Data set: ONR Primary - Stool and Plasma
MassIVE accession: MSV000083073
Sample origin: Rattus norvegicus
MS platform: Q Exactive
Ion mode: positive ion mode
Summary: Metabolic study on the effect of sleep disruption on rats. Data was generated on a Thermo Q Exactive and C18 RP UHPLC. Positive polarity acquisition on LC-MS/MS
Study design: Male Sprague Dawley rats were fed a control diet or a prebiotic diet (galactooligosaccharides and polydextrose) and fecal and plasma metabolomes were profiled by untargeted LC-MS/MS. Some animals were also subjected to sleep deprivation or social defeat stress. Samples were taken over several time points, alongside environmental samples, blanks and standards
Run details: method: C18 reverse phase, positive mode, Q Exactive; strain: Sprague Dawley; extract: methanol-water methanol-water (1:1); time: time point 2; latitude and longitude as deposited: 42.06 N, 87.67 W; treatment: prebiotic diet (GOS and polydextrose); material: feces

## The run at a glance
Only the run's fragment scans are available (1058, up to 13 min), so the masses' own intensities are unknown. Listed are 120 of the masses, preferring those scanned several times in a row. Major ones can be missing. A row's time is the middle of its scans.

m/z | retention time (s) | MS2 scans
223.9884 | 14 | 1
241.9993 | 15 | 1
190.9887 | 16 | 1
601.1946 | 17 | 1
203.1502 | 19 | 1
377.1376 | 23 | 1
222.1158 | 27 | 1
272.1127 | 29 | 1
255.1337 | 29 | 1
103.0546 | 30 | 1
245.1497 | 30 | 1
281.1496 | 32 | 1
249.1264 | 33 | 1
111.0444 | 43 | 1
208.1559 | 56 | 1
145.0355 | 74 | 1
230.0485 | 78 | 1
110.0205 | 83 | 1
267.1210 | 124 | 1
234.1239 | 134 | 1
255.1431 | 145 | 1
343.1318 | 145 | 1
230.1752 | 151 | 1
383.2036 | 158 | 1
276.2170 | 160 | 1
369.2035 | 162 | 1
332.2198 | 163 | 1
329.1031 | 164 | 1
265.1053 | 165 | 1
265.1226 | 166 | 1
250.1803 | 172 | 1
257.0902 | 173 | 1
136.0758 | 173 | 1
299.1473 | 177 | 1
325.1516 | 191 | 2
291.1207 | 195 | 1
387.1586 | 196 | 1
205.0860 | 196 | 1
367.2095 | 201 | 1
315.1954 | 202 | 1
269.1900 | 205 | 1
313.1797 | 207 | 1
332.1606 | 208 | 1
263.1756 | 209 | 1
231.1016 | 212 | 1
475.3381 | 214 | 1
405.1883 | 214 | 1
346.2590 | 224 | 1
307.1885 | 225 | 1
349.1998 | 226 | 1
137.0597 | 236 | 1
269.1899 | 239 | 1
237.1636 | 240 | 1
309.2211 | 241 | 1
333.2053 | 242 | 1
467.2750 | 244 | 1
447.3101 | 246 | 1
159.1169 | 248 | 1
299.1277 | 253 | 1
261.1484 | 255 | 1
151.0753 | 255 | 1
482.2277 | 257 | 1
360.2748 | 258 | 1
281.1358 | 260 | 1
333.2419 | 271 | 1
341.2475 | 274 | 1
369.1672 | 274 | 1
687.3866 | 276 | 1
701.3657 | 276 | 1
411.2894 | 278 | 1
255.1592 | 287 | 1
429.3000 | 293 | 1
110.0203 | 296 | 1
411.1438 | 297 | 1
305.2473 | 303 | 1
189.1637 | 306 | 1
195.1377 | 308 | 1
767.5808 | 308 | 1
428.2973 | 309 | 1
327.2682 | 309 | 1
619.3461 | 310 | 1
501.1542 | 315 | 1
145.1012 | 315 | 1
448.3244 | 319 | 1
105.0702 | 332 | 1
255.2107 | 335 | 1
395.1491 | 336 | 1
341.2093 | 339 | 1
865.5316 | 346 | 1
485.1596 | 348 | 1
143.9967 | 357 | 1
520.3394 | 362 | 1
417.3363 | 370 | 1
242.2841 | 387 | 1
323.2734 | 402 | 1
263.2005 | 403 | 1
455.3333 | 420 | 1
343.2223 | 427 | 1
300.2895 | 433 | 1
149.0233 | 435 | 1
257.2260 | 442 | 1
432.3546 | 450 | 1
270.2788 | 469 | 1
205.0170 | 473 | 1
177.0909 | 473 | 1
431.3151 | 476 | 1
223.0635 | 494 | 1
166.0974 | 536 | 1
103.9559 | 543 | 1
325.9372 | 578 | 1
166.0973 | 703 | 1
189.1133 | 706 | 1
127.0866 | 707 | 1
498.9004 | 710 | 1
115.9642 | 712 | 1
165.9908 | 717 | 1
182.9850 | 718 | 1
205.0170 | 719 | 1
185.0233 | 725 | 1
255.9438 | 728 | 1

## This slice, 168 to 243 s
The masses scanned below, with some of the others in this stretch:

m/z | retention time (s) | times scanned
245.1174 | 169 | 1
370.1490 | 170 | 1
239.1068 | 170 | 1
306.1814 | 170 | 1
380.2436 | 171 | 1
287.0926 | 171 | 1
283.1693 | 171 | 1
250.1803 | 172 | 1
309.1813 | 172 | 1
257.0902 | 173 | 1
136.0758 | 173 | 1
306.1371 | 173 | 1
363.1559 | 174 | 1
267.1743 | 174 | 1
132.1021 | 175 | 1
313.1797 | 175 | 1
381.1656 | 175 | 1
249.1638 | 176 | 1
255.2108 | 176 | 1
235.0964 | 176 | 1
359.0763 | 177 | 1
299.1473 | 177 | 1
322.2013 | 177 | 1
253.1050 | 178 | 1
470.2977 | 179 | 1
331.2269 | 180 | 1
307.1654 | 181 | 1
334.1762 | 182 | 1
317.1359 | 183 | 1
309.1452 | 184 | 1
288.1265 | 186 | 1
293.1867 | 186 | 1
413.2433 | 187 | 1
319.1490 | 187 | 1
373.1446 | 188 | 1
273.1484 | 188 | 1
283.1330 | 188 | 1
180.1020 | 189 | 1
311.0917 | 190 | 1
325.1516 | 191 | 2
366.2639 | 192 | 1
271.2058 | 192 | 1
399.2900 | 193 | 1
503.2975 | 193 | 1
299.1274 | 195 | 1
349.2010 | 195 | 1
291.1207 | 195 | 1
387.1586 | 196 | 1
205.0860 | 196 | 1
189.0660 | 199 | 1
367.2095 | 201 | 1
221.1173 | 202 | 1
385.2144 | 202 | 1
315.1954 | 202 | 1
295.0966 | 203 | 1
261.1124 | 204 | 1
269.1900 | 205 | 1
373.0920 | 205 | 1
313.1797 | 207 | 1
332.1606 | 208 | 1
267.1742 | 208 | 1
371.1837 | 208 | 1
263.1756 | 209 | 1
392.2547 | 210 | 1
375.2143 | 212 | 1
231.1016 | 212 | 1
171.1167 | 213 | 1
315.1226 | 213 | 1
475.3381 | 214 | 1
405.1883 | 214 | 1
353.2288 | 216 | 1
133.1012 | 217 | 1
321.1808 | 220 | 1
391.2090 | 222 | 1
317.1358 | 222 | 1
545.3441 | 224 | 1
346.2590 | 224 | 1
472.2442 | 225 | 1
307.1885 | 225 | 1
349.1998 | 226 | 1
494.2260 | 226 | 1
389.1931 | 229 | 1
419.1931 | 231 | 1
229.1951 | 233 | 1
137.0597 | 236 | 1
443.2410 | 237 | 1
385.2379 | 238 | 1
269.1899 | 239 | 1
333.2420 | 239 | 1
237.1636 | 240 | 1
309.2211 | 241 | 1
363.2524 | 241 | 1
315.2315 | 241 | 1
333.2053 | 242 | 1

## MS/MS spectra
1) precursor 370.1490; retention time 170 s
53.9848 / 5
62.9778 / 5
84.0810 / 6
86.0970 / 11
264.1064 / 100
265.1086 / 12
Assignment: Fragments with one fitting formula: 86.0970 C5H12N+, 84.0810 C5H10N+. Formula: undetermined. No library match.

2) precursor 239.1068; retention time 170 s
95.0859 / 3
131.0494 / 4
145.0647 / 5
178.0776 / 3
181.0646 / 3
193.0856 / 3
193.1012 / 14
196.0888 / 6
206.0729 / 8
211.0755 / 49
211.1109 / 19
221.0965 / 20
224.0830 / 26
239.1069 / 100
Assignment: Ion formula C16H15O2+; adduct and structure open. Confidence 1.00.
Annotated peaks:
239.1069: precursor
224.0830: C15H12O2+•
221.0965: C16H13O+ (loss of H2O)
211.0755: C14H11O2+ (loss of C2H4)
206.0729: C15H10O+•
196.0888: C14H12O+•
193.1012: C15H13+ (loss of CH2O2)
181.0646: C13H9O+ (loss of C3H6O)
145.0647: C10H9O+ (loss of C6H6O)
131.0494: C9H7O+ (loss of C7H8O)

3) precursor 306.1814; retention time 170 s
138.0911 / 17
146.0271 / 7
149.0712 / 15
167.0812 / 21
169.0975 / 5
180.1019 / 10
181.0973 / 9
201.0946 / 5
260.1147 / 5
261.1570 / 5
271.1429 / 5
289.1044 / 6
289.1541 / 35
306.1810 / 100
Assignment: Tentative composition C16H24N3O3+. Confidence 0.81.
Annotated peaks:
306.1810: precursor
289.1541: C16H21N2O3+ (loss of NH3)
181.0973: C9H13N2O2+ (loss of C7H11NO)
180.1019: C10H14NO2+ (loss of C6H10N2O)
169.0975: C8H13N2O2+ (loss of C8H11NO)
167.0812: C8H11N2O2+ (loss of C8H13NO)
149.0712: C8H9N2O+ (loss of C8H15NO2)
138.0911: C8H12NO+ (loss of C8H12N2O2)

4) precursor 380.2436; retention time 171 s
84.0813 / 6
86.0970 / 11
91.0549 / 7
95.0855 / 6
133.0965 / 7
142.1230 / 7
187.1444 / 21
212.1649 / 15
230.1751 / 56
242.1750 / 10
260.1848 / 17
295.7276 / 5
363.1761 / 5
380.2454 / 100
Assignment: Tentative composition C21H34NO5+. This scan alone may not settle the call. Confidence 0.77.
Annotated peaks:
380.2454: precursor
242.1750: C13H24NO3+ (loss of C8H10O2)
230.1751: C12H24NO3+ (loss of C9H10O2)
212.1649: C12H22NO2+ (loss of C9H12O3)
142.1230: C8H16NO+
95.0855: C7H11+
91.0549: C7H7+
86.0970: C5H12N+
84.0813: C5H10N+

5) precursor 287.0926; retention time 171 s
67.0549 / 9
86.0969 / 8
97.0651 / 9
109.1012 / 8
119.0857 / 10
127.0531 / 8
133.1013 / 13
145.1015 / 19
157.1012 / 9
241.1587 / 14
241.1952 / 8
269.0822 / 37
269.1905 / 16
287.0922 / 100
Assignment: Precursor loses H2O to 269.0822. Fragments with one fitting formula: 157.1012 C12H13+, 145.1015 C11H13+, 133.1013 C10H13+, 119.0857 C9H11+, 97.0651 C6H9O+, 86.0969 C5H12N+. Often a marker: 86.0969 (leucine or isoleucine immonium); isomers are possible. Formula: undetermined. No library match.

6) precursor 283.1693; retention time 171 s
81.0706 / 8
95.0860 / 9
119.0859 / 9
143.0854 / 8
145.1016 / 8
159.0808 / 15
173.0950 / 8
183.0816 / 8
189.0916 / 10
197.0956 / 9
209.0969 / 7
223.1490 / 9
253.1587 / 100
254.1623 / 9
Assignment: Precursor loses CH2O to 253.1587. Tentative formulas, best first: C19H23O2+, score 0.87. Under C19H23O2+: fragments: 253.1587 C18H21O+, 223.1490 C17H19+, 209.0969 C15H13O+, 197.0956 C14H13O+, 189.0916 C12H13O2+, 183.0816 C13H11O+, 159.0808 C11H11O+, 145.1016 C11H13+, 143.0854 C11H11+, 119.0859 C9H11+, 95.0860 C7H11+, 81.0706 C6H9+. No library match.

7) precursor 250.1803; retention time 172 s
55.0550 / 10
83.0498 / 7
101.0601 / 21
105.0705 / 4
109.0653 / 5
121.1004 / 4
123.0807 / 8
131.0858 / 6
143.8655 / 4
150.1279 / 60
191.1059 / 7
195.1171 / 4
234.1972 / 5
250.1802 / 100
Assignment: Ion formula C15H24NO2+; adduct and structure open. Confidence 1.00.
Annotated peaks:
250.1802: precursor
150.1279: C10H16N+ (loss of C5H8O2)
131.0858: C10H11+ (loss of C5H13NO2)
123.0807: C8H11O+ (loss of C7H13NO)
121.1004: C9H13+ (loss of C6H11NO2)
109.0653: C7H9O+ (loss of C8H15NO)
105.0705: C8H9+ (loss of C7H15NO2)
101.0601: C5H9O2+ (loss of C10H15N)
83.0498: C5H7O+ (loss of C10H17NO)
55.0550: C4H7+ (loss of C11H17NO2)

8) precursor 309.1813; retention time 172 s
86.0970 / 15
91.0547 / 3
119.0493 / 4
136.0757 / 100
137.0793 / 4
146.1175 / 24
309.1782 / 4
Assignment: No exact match. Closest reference: H-Tyr-Leu-OH, CC(C)CC(NC(=O)C(N)Cc1ccc(O)cc1)C(=O)O ([M+H]+ 295.1652), shifted by +14.0157 (+CH2). Ion C16H25N2O4+, neutral C16H24N2O4. Most simply one more CH2 (methylated form or homolog), position undetermined.
Annotated peaks:
309.1782: precursor
146.1175: C7H16NO2+ (loss of C9H9NO2)
136.0757: C8H10NO+ (loss of C8H15NO3)
119.0493: C8H7O+ (loss of C8H18N2O3)
91.0547: C7H7+
86.0970: C5H12N+

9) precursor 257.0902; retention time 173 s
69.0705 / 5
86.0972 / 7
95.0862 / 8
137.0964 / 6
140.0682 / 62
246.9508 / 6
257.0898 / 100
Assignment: Tentative composition C12H14N2NaO3+. This ion alone may not settle the call.

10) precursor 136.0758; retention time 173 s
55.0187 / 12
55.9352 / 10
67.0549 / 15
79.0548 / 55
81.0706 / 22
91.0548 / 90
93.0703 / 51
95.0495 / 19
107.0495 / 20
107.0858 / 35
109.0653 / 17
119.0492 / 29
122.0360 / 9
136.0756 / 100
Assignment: Ion formula C8H10NO+; adduct and structure open. May be an in-source fragment. Confidence 1.00.
Annotated peaks:
136.0756: precursor
119.0492: C8H7O+ (loss of NH3)
109.0653: C7H9O+ (loss of HCN)
107.0495: C7H7O+ (loss of CH3N)
95.0495: C6H7O+ (loss of C2H3N)
93.0703: C7H9+ (loss of HNCO)
91.0548: C7H7+ (loss of CH3NO)
81.0706: C6H9+ (loss of C2HNO)
79.0548: C6H7+ (loss of C2H3NO)
67.0549: C5H7+ (loss of C3H3NO)
55.0187: C3H3O+ (loss of C5H7N)

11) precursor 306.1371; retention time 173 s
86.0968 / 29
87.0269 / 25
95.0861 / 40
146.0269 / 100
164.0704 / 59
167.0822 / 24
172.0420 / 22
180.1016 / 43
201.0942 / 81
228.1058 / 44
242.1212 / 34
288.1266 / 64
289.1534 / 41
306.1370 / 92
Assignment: Likely formula C13H23NO5S ([M+H]+, ion C13H24NO5S+). Confidence 0.72.
Annotated peaks:
306.1370: precursor
288.1266: C13H22NO4S+ (loss of H2O)
242.1212: C12H20NO2S+ (loss of CH2O2 + H2O)
228.1058: C11H18NO2S+ (loss of C2H6O3)
201.0942: C10H17O2S+ (loss of C3H7NO3)
180.1016: C10H14NO2+
172.0420: C7H10NO2S+ (loss of C6H14O3)
164.0704: C9H10NO2+
146.0269: C5H8NO2S+ (loss of C8H16O3)
95.0861: C7H11+
87.0269: C4H7S+
86.0968: C5H12N+

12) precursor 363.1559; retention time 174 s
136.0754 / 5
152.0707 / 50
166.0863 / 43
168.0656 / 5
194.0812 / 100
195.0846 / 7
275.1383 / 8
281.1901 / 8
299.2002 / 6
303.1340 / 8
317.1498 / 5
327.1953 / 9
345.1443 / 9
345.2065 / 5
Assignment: Tentative composition C18H23N2O6+. Confidence 0.50.
Annotated peaks:
345.1443: C18H21N2O5+ (loss of H2O)
317.1498: C17H21N2O4+ (loss of CH2O2)
303.1340: C16H19N2O4+ (loss of C2H4O2)
194.0812: C10H12NO3+ (loss of C8H11NO3)
168.0656: C8H10NO3+ (loss of C10H13NO3)
166.0863: C9H12NO2+ (loss of C9H11NO4)
152.0707: C8H10NO2+
136.0754: C8H10NO+

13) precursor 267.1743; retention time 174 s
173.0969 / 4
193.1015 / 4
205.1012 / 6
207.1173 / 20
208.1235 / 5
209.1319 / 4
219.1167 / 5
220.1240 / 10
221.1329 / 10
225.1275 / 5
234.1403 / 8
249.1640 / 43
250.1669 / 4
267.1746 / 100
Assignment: Ion formula C19H23O+; adduct and structure open. Confidence 0.99.
Annotated peaks:
267.1746: precursor
249.1640: C19H21+ (loss of H2O)
234.1403: C18H18+•
225.1275: C16H17O+ (loss of C3H6)
221.1329: C17H17+ (loss of C2H6O)
220.1240: C17H16+•
219.1167: C17H15+
209.1319: C16H17+ (loss of C3H6O)
207.1173: C16H15+ (loss of C3H8O)
205.1012: C16H13+
193.1015: C15H13+ (loss of C4H10O)
173.0969: C12H13O+ (loss of C7H10)

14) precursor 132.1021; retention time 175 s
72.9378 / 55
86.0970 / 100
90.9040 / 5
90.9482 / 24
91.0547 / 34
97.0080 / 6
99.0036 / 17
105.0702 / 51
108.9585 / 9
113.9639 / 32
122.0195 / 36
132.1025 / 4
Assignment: Likely formula C6H13NO2 ([M+H]+, ion C6H14NO2+). Some main peaks are unassigned, so the spectrum may be mixed.

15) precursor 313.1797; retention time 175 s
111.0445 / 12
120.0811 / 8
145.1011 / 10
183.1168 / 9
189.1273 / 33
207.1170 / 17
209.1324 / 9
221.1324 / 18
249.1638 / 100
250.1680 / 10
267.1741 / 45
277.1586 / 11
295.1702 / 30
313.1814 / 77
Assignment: Ion formula C20H25O3+; adduct and structure open. Confidence 1.00.
Annotated peaks:
313.1814: precursor
295.1702: C20H23O2+ (loss of H2O)
277.1586: C20H21O+ (loss of 2 H2O)
267.1741: C19H23O+ (loss of CH2O2)
249.1638: C19H21+ (loss of CH2O2 + H2O)
221.1324: C17H17+ (loss of C3H8O3)
209.1324: C16H17+ (loss of C4H8O3)
207.1170: C16H15+ (loss of C4H10O3)
189.1273: C13H17O+ (loss of C7H8O2)
183.1168: C14H15+ (loss of C6H10O3)
145.1011: C11H13+ (loss of C9H12O3)
111.0445: C6H7O2+

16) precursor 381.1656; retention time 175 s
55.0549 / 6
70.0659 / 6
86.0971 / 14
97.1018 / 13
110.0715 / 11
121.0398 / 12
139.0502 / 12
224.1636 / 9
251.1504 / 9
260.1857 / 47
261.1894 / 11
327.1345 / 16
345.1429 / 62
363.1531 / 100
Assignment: Tentative composition C18H25N2O7+. This ion alone may not settle the call.

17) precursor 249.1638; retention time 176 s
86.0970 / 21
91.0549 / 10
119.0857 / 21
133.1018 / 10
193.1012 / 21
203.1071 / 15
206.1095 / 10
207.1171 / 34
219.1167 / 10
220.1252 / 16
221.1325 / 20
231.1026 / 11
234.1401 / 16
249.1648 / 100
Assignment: Precursor loses C2H4 to 221.1325, C3H6 to 207.1171, C4H8 to 193.1012. Fragments with one fitting formula: 133.1018 C10H13+, 119.0857 C9H11+, 91.0549 C7H7+, 86.0970 C5H12N+. Often a marker: 91.0549 (benzyl or tropylium), 86.0970 (leucine or isoleucine immonium); isomers are possible. Formula: undetermined. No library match.

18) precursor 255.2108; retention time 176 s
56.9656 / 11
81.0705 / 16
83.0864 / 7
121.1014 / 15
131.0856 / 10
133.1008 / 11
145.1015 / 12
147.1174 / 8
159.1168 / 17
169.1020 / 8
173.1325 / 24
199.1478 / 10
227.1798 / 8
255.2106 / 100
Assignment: Ion formula C19H27+; adduct and structure open. Confidence 0.99. Class: Steroids and steroid derivatives.
Annotated peaks:
255.2106: precursor
227.1798: C17H23+ (loss of C2H4)
199.1478: C15H19+ (loss of C4H8)
173.1325: C13H17+ (loss of C6H10)
169.1020: C13H13+ (loss of C6H14)
159.1168: C12H15+ (loss of C7H12)
147.1174: C11H15+ (loss of C8H12)
145.1015: C11H13+ (loss of C8H14)
133.1008: C10H13+ (loss of C9H14)
131.0856: C10H11+ (loss of C9H16)
121.1014: C9H13+ (loss of C10H14)
83.0864: C6H11+ (loss of C13H16)
81.0705: C6H9+ (loss of C13H18)
Candidates, with the chance of each:
Dihydrotestosterone, CC12CCC3C(CCC4CC(=O)CCC43C)C1CCC2O as [M+H-2H2O]+: 0.20
C=C(C)C=CC=C(C)C=CC1=C(C)CC(O)CC1(C)C as [M+H-H2O]+: 0.03
not listed: 0.77

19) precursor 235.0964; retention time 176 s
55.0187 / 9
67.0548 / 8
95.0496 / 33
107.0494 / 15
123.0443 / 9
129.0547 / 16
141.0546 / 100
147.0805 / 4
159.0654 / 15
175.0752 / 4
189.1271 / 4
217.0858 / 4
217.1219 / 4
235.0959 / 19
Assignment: Ion formula C13H15O4+; adduct and structure open. Confidence 1.00.
Annotated peaks:
235.0959: precursor
159.0654: C7H11O4+ (loss of C6H4)
141.0546: C7H9O3+ (loss of C6H6O)
129.0547: C6H9O3+ (loss of C7H6O)
123.0443: C7H7O2+ (loss of C6H8O2)
107.0494: C7H7O+ (loss of C6H8O3)
95.0496: C6H7O+ (loss of C7H8O3)
67.0548: C5H7+ (loss of C8H8O4)
55.0187: C3H3O+ (loss of C10H12O3)

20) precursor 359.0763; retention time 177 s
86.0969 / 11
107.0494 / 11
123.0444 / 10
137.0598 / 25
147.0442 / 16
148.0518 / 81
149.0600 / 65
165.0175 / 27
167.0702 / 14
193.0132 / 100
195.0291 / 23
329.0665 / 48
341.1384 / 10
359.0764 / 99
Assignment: Precursor loses CH2O to 329.0665. Fragments with one fitting formula: 123.0444 C7H7O2+, 107.0494 C7H7O+, 86.0969 C5H12N+. Formula: undetermined. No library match.

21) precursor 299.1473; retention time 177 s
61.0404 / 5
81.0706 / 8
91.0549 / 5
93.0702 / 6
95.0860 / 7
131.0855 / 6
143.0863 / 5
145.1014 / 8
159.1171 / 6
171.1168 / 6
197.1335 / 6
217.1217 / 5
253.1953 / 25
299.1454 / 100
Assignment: Fragments with one fitting formula: 171.1168 C13H15+, 159.1171 C12H15+, 145.1014 C11H13+, 131.0855 C10H11+, 95.0860 C7H11+, 93.0702 C7H9+, 91.0549 C7H7+. Often a marker: 91.0549 (benzyl or tropylium); isomers are possible. Formula: undetermined. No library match.

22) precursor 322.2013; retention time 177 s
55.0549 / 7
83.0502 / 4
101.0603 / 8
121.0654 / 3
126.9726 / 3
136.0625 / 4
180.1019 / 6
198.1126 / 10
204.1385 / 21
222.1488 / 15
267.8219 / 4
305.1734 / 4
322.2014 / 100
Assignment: Ion formula C18H28NO4+; adduct and structure open. Confidence 0.97.
Annotated peaks:
322.2014: precursor
222.1488: C13H20NO2+ (loss of C5H8O2)
204.1385: C13H18NO+ (loss of C5H10O3)
198.1126: C10H16NO3+ (loss of C8H12O)
180.1019: C10H14NO2+ (loss of C8H14O2)
121.0654: C8H9O+
101.0603: C5H9O2+
83.0502: C5H7O+
55.0549: C4H7+

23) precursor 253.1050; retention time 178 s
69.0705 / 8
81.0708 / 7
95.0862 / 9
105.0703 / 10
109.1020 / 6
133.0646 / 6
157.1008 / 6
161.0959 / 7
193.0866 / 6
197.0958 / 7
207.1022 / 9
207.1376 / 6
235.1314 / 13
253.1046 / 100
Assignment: Tentative composition C11H18NaO5+. This ion alone may not settle the call. Confidence 0.80.
Annotated peaks:
253.1046: precursor
193.0866: C11H13O3+
161.0959: C11H13O+
133.0646: C9H9O+
109.1020: C8H13+ (loss of C3H5NaO5)
105.0703: C8H9+
95.0862: C7H11+ (loss of C4H7NaO5)
81.0708: C6H9+ (loss of C5H9NaO5)
69.0705: C5H9+ (loss of C6H9NaO5)

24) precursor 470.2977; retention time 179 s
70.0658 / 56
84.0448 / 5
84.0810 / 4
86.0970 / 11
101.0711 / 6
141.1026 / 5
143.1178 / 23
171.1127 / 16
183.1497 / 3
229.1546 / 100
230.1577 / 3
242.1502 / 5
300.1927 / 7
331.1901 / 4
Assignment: Likely formula C22H39N5O6 ([M+H]+, ion C22H40N5O6+). Confidence 0.96. Class: Polypeptides.
Annotated peaks:
300.1927: C14H26N3O4+ (loss of C8H14N2O2)
242.1502: C11H20N3O3+
229.1546: C11H21N2O3+
171.1127: C8H15N2O2+
143.1178: C7H15N2O+
141.1026: C7H13N2O+
101.0711: C4H9N2O+
86.0970: C5H12N+
84.0448: C4H6NO+
70.0658: C4H8N+

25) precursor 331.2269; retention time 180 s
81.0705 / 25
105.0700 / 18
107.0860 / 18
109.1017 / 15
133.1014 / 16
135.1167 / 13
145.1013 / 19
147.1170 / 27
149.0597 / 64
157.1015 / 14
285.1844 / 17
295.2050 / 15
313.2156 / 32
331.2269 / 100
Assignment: Ion formula C21H31O3+; adduct and structure open. Confidence 1.00.
Annotated peaks:
331.2269: precursor
313.2156: C21H29O2+ (loss of H2O)
285.1844: C19H25O2+ (loss of C2H6O)
157.1015: C12H13+ (loss of C9H18O3)
149.0597: C9H9O2+ (loss of C12H22O)
147.1170: C11H15+ (loss of C10H16O3)
145.1013: C11H13+ (loss of C10H18O3)
135.1167: C10H15+ (loss of C11H16O3)
133.1014: C10H13+ (loss of C11H18O3)
109.1017: C8H13+
107.0860: C8H11+
105.0700: C8H9+
81.0705: C6H9+

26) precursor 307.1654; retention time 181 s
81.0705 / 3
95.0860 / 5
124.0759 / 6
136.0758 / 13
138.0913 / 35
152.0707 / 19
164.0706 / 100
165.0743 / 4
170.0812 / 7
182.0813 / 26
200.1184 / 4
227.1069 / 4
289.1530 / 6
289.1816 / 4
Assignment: Ion formula C16H23N2O4+; adduct and structure open. Confidence 0.99.
Annotated peaks:
182.0813: C9H12NO3+ (loss of C7H11NO)
170.0812: C8H12NO3+ (loss of C8H11NO)
164.0706: C9H10NO2+ (loss of C7H13NO2)
152.0707: C8H10NO2+ (loss of C8H13NO2)
138.0913: C8H12NO+ (loss of C8H11NO3)
136.0758: C8H10NO+ (loss of C8H13NO3)
124.0759: C7H10NO+ (loss of C9H13NO3)
95.0860: C7H11+

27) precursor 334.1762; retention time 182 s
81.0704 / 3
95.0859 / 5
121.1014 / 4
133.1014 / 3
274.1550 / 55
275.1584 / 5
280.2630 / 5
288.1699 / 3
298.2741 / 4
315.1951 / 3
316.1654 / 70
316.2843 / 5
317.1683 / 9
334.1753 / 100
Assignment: Tentative composition C17H24N3O4+. Confidence 0.54.
Annotated peaks:
334.1753: precursor
316.1654: C17H22N3O3+ (loss of H2O)
274.1550: C15H20N3O2+ (loss of C2H4O2)
121.1014: C9H13+
95.0859: C7H11+
81.0704: C6H9+

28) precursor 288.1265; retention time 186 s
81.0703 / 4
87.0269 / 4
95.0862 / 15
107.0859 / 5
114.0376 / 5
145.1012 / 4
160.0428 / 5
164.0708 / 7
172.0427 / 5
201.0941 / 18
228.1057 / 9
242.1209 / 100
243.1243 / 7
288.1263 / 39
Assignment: Ion formula C13H22NO4S+; adduct and structure open. Confidence 0.91. Class: Carboxylic acids and derivatives.
Annotated peaks:
288.1263: precursor
242.1209: C12H20NO2S+ (loss of CH2O2)
228.1057: C11H18NO2S+ (loss of C2H4O2)
201.0941: C10H17O2S+ (loss of C3H5NO2)
172.0427: C7H10NO2S+ (loss of C6H12O2)
164.0708: C9H10NO2+
160.0428: C6H10NO2S+ (loss of C7H12O2)
145.1012: C11H13+
114.0376: C5H8NS+ (loss of C8H14O4)
107.0859: C8H11+ (loss of C5H11NO4S)
95.0862: C7H11+ (loss of C6H11NO4S)
87.0269: C4H7S+
81.0703: C6H9+

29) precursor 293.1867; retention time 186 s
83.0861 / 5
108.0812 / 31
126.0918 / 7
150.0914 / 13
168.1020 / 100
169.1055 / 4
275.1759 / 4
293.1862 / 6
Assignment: Ion formula C16H25N2O3+; adduct and structure open. Confidence 0.98.
Annotated peaks:
293.1862: precursor
275.1759: C16H23N2O2+ (loss of H2O)
168.1020: C9H14NO2+ (loss of C7H11NO)
150.0914: C9H12NO+ (loss of C7H13NO2)
126.0918: C7H12NO+ (loss of C9H13NO2)
108.0812: C7H10N+ (loss of C9H15NO3)
83.0861: C6H11+

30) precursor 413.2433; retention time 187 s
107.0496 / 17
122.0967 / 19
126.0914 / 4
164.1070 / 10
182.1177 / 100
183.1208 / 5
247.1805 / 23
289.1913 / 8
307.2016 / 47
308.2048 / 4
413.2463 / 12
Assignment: Tentative composition C24H33N2O4+. Confidence 0.79.
Annotated peaks:
413.2463: precursor
307.2016: C17H27N2O3+ (loss of C7H6O)
289.1913: C17H25N2O2+ (loss of C7H8O2)
247.1805: C15H23N2O+ (loss of C9H10O3)
182.1177: C10H16NO2+
164.1070: C10H14NO+
126.0914: C7H12NO+
122.0967: C8H12N+
107.0496: C7H7O+

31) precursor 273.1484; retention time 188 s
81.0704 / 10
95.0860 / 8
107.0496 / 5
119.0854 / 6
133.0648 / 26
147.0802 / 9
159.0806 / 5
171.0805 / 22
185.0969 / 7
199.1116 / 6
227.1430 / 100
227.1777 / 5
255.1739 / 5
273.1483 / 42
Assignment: Likely formula C17H20O3 ([M+H]+, ion C17H21O3+). Confidence 0.83.
Annotated peaks:
273.1483: precursor
227.1430: C16H19O+ (loss of CH2O2)
199.1116: C14H15O+ (loss of C3H6O2)
185.0969: C13H13O+ (loss of C4H8O2)
171.0805: C12H11O+ (loss of C5H10O2)
159.0806: C11H11O+ (loss of C6H10O2)
147.0802: C10H11O+ (loss of C7H10O2)
133.0648: C9H9O+ (loss of C8H12O2)
119.0854: C9H11+ (loss of C8H10O3)
107.0496: C7H7O+ (loss of C10H14O2)
95.0860: C7H11+ (loss of C10H10O3)
81.0704: C6H9+ (loss of C11H12O3)
Candidates for C17H20O3 [M+H]+, with the chance of each:
CC1(C(=O)O)CCCC2(C)c3ccccc3C(=O)CC12: 0.12
CC12CCC3c4ccc(O)cc4CCC3C1COC2=O: 0.11
not listed: 0.77

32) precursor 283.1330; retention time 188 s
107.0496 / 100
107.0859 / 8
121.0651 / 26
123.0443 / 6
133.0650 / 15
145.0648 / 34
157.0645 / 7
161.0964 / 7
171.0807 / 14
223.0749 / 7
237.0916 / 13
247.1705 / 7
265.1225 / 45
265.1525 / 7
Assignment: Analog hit: Enterodiol | OCC(Cc1cccc(O)c1)C(CO)Cc1cccc(O)c1 | [M+H-H2O]+ | delta -2.0157 | -H2. Ion formula C18H19O3+. The formula is firmer than the structure.
Annotated peaks:
265.1225: C18H17O2+ (loss of H2O)
171.0807: C12H11O+ (loss of C6H8O2)
161.0964: C11H13O+ (loss of C7H6O2)
157.0645: C11H9O+ (loss of C7H10O2)
145.0648: C10H9O+ (loss of C8H10O2)
133.0650: C9H9O+ (loss of C9H10O2)
121.0651: C8H9O+ (loss of C10H10O2)
107.0496: C7H7O+ (loss of C11H12O2)

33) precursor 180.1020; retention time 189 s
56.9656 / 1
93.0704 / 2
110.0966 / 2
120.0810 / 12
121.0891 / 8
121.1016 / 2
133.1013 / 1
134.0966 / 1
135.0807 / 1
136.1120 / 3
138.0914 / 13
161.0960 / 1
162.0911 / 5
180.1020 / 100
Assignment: Ion formula C10H14NO2+; adduct and structure open. Confidence 0.99.
Annotated peaks:
180.1020: precursor
162.0911: C10H12NO+ (loss of H2O)
138.0914: C8H12NO+ (loss of C2H2O)
136.1120: C9H14N+ (loss of CO2)
135.0807: C9H11O+ (loss of CH3NO)
134.0966: C9H12N+ (loss of CH2O2)
121.1016: C9H13+ (loss of CHNO2)
121.0891: C8H11N+•
120.0810: C8H10N+ (loss of C2H4O2)
110.0966: C7H12N+ (loss of C3H2O2)
93.0704: C7H9+ (loss of C3H5NO2)

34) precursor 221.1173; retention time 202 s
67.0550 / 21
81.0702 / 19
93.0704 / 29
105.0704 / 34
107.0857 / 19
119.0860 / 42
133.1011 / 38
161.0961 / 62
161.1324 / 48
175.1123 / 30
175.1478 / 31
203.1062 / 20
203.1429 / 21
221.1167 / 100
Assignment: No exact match. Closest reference: Eremofortin B, CC(C)=C1CC2(C)C(=CC1=O)C1OC1C(O)C2C ([M+H]+ 249.1485), shifted by -28.0313 (-C2H4). So [M+H]+ of C13H16O3. The link is tentative.
Annotated peaks:
221.1167: precursor
175.1123: C12H15O+ (loss of CH2O2)
161.0961: C11H13O+ (loss of C2H4O2)
133.1011: C10H13+ (loss of C3H4O3)
119.0860: C9H11+ (loss of C4H6O3)
107.0857: C8H11+ (loss of C5H6O3)
105.0704: C8H9+ (loss of C5H8O3)
93.0704: C7H9+ (loss of C6H8O3)
81.0702: C6H9+ (loss of C7H8O3)
67.0550: C5H7+ (loss of C8H10O3)

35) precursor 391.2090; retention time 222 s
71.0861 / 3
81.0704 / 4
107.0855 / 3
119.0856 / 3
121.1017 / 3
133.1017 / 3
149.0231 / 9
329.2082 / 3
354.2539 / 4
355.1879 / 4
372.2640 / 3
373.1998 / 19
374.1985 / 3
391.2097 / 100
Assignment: Ion formula C20H32NaO6+; adduct and structure open. Confidence 0.92.
Annotated peaks:
391.2097: precursor
373.1998: C20H30NaO5+ (loss of H2O)
329.2082: C19H30NaO3+ (loss of CH2O3)
149.0231: C8H5O3+
133.1017: C10H13+
121.1017: C9H13+
119.0856: C9H11+
107.0855: C8H11+
81.0704: C6H9+
71.0861: C5H11+

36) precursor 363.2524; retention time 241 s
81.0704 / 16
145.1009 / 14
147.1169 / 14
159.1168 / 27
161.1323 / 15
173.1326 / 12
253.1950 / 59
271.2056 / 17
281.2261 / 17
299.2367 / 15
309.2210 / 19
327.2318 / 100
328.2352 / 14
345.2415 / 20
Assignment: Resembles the [M+H-H2O]+ spectrum of Muricholic acid (CC(CCC(=O)O)C1CCC2C3C(O)C(O)C4CC(O)CCC4(C)C3CCC12C, m/z 391.2843); the precursor differs by -C2H4. That gives C22H35O4+. Treat the relationship as a lead only.
Annotated peaks:
327.2318: C22H31O2+ (loss of 2 H2O)
309.2210: C22H29O+ (loss of 3 H2O)
281.2261: C21H29+
173.1326: C13H17+ (loss of C9H18O4)
161.1323: C12H17+
159.1168: C12H15+
147.1169: C11H15+
145.1009: C11H13+
81.0704: C6H9+

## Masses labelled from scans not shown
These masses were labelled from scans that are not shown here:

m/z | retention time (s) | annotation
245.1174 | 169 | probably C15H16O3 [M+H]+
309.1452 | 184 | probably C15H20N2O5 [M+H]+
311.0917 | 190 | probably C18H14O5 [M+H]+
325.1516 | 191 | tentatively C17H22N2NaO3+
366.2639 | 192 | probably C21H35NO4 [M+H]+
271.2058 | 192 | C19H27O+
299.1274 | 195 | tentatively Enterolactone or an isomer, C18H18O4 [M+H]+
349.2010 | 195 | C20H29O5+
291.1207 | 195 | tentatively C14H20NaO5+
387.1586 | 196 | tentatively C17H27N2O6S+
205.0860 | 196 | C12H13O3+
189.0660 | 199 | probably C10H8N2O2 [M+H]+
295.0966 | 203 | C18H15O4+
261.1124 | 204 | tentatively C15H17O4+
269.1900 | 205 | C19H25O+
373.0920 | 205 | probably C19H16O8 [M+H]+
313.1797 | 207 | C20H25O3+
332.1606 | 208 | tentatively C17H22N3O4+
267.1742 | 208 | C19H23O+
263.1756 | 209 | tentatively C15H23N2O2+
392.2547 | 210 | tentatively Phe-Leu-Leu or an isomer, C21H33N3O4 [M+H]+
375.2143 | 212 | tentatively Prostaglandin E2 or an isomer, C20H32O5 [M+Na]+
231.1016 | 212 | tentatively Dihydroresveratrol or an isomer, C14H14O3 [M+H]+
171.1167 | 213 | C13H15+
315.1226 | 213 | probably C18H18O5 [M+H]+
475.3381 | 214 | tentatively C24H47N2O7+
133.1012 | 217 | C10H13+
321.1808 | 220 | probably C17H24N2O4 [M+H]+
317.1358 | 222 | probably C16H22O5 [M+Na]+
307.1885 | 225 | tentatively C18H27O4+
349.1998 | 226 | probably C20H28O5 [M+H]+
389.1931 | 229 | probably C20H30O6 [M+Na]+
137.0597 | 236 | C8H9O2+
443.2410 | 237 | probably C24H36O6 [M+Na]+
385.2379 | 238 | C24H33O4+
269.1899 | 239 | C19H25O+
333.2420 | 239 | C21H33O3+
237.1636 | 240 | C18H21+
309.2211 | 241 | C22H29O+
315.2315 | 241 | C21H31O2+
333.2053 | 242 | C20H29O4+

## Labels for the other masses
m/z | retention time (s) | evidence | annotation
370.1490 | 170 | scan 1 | unknown
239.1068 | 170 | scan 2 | C16H15O2+
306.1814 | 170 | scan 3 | tentatively C16H24N3O3+
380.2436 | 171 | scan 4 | tentatively C21H34NO5+
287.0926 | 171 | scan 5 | unknown
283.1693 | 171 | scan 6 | unknown
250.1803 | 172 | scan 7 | C15H24NO2+
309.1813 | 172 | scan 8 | probably C16H24N2O4 [M+H]+
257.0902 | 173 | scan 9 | tentatively C12H14N2NaO3+
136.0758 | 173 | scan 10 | C8H10NO+
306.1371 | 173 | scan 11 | probably C13H23NO5S [M+H]+
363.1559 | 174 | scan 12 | tentatively C18H23N2O6+
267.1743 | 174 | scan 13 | C19H23O+
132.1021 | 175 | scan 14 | probably C6H13NO2 [M+H]+ (the spectrum may be mixed)
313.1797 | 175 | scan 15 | C20H25O3+
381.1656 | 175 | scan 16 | tentatively C18H25N2O7+
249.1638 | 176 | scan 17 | unknown
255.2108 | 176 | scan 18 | C19H27+
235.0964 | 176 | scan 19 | C13H15O4+
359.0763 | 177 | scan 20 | unknown
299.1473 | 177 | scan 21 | unknown
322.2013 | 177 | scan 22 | C18H28NO4+
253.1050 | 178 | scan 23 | tentatively C11H18NaO5+
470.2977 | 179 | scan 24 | probably C22H39N5O6 [M+H]+
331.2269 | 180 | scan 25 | C21H31O3+
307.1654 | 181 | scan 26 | C16H23N2O4+
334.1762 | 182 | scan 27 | tentatively C17H24N3O4+
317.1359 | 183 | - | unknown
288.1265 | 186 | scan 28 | C13H22NO4S+
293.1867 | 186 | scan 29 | C16H25N2O3+
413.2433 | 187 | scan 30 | tentatively C24H33N2O4+
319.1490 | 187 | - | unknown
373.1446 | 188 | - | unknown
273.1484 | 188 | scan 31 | probably C17H20O3 [M+H]+
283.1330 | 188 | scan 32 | C18H19O3+
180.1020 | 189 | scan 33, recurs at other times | C10H14NO2+ (perhaps background, or a peak's tail)
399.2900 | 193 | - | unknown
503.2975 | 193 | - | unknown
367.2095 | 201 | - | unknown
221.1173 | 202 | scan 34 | probably C13H16O3 [M+H]+
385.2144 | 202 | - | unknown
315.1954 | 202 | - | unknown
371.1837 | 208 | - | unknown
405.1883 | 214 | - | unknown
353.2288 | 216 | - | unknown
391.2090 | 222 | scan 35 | C20H32NaO6+
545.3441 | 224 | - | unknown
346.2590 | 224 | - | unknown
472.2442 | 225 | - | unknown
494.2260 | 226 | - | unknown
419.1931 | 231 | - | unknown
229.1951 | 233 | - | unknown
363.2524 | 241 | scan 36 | C22H35O4+